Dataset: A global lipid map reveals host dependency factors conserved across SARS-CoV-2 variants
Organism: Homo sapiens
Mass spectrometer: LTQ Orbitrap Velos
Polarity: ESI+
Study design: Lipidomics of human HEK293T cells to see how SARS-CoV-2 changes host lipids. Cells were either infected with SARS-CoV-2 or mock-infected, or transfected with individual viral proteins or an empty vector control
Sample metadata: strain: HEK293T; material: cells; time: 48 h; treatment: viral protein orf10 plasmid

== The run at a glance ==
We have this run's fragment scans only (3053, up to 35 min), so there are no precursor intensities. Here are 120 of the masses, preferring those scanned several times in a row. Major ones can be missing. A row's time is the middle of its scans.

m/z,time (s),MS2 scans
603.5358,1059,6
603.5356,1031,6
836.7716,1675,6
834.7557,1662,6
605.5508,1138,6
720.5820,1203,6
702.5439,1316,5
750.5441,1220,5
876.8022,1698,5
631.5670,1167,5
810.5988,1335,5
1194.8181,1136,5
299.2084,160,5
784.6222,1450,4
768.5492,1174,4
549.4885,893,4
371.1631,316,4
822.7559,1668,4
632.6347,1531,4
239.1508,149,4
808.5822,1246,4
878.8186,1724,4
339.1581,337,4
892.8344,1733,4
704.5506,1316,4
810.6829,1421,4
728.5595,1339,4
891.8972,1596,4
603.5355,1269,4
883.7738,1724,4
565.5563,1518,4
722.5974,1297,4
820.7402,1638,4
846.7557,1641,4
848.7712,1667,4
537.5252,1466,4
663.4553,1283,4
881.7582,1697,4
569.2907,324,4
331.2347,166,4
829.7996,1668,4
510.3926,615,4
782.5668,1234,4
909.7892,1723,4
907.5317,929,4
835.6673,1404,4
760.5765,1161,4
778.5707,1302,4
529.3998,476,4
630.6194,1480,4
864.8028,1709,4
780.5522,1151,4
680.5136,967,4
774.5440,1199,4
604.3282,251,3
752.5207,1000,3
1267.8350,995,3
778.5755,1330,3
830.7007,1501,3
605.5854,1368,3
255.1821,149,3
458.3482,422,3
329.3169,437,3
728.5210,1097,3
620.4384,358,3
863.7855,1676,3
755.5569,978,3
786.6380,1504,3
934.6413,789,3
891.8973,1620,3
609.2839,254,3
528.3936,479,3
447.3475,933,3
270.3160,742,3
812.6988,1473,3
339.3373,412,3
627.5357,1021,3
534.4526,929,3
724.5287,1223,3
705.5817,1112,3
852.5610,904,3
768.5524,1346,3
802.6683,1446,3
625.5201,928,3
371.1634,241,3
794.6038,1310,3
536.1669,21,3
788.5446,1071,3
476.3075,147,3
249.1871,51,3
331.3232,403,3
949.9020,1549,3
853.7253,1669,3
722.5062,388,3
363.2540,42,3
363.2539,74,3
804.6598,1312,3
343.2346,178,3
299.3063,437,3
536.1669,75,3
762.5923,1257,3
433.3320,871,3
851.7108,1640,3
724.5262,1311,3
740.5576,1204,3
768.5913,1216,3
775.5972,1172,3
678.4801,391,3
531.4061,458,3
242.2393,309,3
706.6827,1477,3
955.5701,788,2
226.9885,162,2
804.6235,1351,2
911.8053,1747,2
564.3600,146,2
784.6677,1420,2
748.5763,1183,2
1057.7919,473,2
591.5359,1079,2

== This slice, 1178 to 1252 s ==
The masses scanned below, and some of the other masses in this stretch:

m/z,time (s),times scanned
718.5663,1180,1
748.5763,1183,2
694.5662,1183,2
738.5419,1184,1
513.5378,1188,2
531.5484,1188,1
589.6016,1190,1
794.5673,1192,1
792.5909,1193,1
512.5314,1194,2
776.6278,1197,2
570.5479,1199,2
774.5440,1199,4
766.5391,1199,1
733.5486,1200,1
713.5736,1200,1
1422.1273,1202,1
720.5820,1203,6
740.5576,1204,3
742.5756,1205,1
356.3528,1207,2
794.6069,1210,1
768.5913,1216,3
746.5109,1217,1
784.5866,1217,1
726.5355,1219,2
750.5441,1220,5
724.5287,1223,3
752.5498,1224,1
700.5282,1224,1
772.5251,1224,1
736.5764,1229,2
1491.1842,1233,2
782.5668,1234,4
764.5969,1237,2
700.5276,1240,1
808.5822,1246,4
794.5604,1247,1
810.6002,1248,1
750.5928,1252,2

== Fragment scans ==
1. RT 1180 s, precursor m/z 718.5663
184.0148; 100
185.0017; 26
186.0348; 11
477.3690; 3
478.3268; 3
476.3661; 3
Tentative composition C40H79NO7P+. What was isolated is the M+2 isotope of that ion.

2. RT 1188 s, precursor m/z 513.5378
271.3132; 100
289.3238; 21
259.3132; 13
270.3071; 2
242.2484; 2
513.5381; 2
Likely inorganic or metal-containing ion. This scan alone may not settle the call.

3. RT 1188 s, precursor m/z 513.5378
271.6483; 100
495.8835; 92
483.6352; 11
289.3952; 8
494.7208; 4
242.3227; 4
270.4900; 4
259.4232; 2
Likely inorganic or metal-containing ion. This scan alone may not settle the call.

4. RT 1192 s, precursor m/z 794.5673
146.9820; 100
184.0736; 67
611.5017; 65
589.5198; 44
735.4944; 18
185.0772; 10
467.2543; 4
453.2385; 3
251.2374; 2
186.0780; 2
Losses from the precursor: C3H9N to 735.4944. Tentative composition C43H82NNaO8P+.

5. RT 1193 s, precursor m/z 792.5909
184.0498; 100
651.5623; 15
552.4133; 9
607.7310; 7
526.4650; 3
Tentative composition C46H83NO7P+. Likely class: Glycerophospholipids.

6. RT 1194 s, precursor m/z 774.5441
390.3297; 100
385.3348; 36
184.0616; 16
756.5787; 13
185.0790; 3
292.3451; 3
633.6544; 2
Tentatively the lipid PE 40:6 (C45H78NO8P, [M+H-H2O]+).

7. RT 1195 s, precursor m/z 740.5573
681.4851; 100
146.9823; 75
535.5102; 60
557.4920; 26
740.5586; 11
Losses from the precursor: C3H9N to 681.4851. Assigned product ions: 681.4851 C37H71NaO7P+, 535.5102 C35H67O3+, 146.9823 C2H5NaO4P+. Tentatively the lipid PC O-32:1 (C40H80NO7P, [M+Na]+).

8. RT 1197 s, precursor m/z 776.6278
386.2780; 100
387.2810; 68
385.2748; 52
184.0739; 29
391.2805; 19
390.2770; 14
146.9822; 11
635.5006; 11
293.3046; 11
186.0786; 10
No confident formula. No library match.

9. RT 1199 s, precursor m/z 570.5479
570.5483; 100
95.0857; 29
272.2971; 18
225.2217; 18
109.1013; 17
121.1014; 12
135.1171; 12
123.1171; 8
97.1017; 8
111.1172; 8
Fragments with one fitting formula: 135.1171 C10H15+, 123.1171 C9H15+, 121.1014 C9H13+, 109.1013 C8H13+, 95.0857 C7H11+. No confident formula. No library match.

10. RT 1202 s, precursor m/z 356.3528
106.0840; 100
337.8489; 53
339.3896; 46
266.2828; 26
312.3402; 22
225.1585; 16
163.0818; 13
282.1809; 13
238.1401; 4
Tentative composition C22H46NO2+. Much of the strong signal is not assigned to this ion.

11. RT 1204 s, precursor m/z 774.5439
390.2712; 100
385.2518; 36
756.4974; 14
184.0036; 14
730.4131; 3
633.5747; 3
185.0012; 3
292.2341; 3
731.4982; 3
Tentative composition C45H77NO7P+.

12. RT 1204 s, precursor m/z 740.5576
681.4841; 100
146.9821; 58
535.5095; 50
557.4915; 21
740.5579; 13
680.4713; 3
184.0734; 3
Losses from the precursor: C3H9N to 681.4841. Tentatively the lipid PC O-32:1 (C40H80NO7P, [M+Na]+).

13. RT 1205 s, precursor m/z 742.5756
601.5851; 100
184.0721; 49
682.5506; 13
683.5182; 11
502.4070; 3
Tentative composition C42H81NO7P+. This scan alone may not settle the call.

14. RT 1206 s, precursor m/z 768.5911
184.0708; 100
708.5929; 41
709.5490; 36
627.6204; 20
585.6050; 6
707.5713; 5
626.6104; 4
Tentative composition C44H83NO7P+.

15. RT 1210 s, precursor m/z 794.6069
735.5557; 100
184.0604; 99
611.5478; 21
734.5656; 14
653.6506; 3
Tentative composition C46H85NO7P+.

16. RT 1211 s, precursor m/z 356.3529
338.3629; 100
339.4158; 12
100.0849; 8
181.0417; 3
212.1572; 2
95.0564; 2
The ion is C22H46NO2+. Much of the strong signal is not assigned to this ion.

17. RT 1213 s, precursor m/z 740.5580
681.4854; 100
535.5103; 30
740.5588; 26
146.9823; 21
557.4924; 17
Losses from the precursor: C3H9N to 681.4854. Peaks explained: 681.4854 C37H71NaO7P+, 535.5103 C35H67O3+, 146.9823 C2H5NaO4P+. Tentatively the lipid PC O-32:1 (C40H80NO7P, [M+Na]+).

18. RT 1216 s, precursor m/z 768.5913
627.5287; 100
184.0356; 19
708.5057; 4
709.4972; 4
Tentative composition C44H83NO7P+. Likely class: Glycerophospholipids.

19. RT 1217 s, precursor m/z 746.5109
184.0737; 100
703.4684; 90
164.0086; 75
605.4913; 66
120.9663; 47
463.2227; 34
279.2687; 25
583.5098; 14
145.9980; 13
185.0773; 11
Losses from the precursor: C2H8NO4P to 605.4913. Tentative composition C41H74NNaO7P+. Likely class: Glycerophospholipids. This scan alone may not settle the call.

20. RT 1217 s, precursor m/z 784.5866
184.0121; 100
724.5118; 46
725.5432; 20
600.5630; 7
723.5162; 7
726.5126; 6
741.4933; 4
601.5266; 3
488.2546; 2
Tentative composition C44H83NO8P+. This scan alone may not settle the call.

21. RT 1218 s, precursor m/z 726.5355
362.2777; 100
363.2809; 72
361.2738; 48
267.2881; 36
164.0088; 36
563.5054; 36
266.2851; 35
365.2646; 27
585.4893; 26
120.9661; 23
Tentative composition C41H75NO7P+. Likely class: Glycerophospholipids. What was isolated is the M+2 isotope of that ion.

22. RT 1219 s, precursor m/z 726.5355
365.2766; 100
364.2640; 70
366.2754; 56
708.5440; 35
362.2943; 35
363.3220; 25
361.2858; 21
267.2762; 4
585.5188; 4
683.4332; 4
Tentative composition C41H75NO7P+. What was isolated is the M+2 isotope of that ion.

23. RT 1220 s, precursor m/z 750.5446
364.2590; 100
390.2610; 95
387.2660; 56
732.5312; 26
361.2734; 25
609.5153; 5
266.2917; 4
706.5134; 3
Tentative composition C43H77NO7P+.

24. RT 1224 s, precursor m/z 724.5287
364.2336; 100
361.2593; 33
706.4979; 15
Tentative composition C41H75NO7P+.

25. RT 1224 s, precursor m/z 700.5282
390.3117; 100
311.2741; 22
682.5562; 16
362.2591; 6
Tentative composition C39H75NO7P+. This scan alone may not settle the call.

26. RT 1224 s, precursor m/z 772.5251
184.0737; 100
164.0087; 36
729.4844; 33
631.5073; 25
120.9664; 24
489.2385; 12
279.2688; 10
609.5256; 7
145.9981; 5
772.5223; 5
Losses from the precursor: C2H8NO4P to 631.5073. Tentative composition C43H76NNaO7P+.

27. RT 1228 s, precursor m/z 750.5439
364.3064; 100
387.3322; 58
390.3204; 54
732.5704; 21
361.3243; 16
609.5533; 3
Tentative composition C43H77NO7P+. This scan alone may not settle the call.

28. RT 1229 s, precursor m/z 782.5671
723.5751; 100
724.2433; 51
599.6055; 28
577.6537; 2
Tentative composition C42H82NNaO8P+. This scan alone may not settle the call.

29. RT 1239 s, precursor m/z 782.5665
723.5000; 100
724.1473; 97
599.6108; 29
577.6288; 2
Tentative composition C42H82NNaO8P+.

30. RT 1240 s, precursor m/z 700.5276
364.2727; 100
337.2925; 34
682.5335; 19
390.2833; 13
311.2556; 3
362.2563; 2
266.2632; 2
The ion is C39H75NO7P+. This scan alone may not settle the call.

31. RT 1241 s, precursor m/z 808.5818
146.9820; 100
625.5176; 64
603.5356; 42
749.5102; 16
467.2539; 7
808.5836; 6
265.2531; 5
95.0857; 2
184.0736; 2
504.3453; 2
Losses from the precursor: C3H9N to 749.5102. Tentatively the lipid PC 36:2 (C44H84NO8P, [M+Na]+). This scan alone may not settle the call.

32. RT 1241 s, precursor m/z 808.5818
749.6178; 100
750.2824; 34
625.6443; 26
Tentative composition C44H84NNaO8P+. This scan alone may not settle the call.

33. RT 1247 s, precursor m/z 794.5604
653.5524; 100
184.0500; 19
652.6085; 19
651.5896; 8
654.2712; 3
Tentative composition C45H79NO8P+. What was isolated is the M+2 isotope of that ion.

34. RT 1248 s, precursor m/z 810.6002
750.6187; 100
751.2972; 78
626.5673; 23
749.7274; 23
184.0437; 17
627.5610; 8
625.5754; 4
Ion C46H85NO8P+, likely [M+H]+ of C46H84NO8P; structure open. This scan alone may not settle the call.

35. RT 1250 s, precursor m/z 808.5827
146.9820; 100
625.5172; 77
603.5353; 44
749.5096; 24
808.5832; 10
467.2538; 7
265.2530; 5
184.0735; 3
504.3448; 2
Losses from the precursor: C3H9N to 749.5096. The ion is C44H84NNaO8P+.

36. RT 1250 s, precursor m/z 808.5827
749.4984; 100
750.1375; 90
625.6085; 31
The ion is C44H84NNaO8P+. This scan alone may not settle the call.

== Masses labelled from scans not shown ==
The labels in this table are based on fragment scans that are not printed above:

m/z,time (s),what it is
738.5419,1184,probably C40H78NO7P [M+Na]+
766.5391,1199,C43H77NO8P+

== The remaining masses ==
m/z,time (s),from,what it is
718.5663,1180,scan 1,perhaps an isotope peak of C40H79NO7P+
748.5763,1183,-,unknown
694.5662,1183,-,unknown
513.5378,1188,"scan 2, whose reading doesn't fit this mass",unknown
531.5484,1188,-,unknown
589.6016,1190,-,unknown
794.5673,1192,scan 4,tentatively C43H82NNaO8P+
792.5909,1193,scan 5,tentatively C46H83NO7P+
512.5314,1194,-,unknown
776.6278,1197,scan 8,unknown
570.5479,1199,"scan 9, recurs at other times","unknown (perhaps background, or a peak's tail)"
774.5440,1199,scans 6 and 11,"tentatively PE 40:6, C45H78NO8P [M+H-H2O]+"
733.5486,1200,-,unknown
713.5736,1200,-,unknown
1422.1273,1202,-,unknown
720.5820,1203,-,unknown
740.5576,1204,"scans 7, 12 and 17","tentatively PC O-32:1, C40H80NO7P [M+Na]+"
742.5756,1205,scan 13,tentatively C42H81NO7P+
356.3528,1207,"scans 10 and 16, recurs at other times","tentatively C22H46NO2+ (the spectrum may be mixed) (perhaps background, or a peak's tail)"
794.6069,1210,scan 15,tentatively C46H85NO7P+
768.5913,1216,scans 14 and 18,tentatively C44H83NO7P+
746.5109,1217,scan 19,tentatively C41H74NNaO7P+
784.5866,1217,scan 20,tentatively C44H83NO8P+
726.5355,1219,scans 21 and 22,perhaps an isotope peak of C41H75NO7P+
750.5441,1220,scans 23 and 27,tentatively C43H77NO7P+
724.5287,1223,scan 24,tentatively C41H75NO7P+
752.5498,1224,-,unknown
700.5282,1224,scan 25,tentatively C39H75NO7P+
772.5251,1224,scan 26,tentatively C43H76NNaO7P+
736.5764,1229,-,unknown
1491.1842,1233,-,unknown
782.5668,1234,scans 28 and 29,tentatively C42H82NNaO8P+
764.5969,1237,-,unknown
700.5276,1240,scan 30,probably C39H75NO7P+
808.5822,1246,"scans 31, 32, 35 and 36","tentatively PC 36:2, C44H84NO8P [M+Na]+"
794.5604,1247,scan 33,perhaps an isotope peak of C45H79NO8P+
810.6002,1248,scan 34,probably C46H84NO8P [M+H]+
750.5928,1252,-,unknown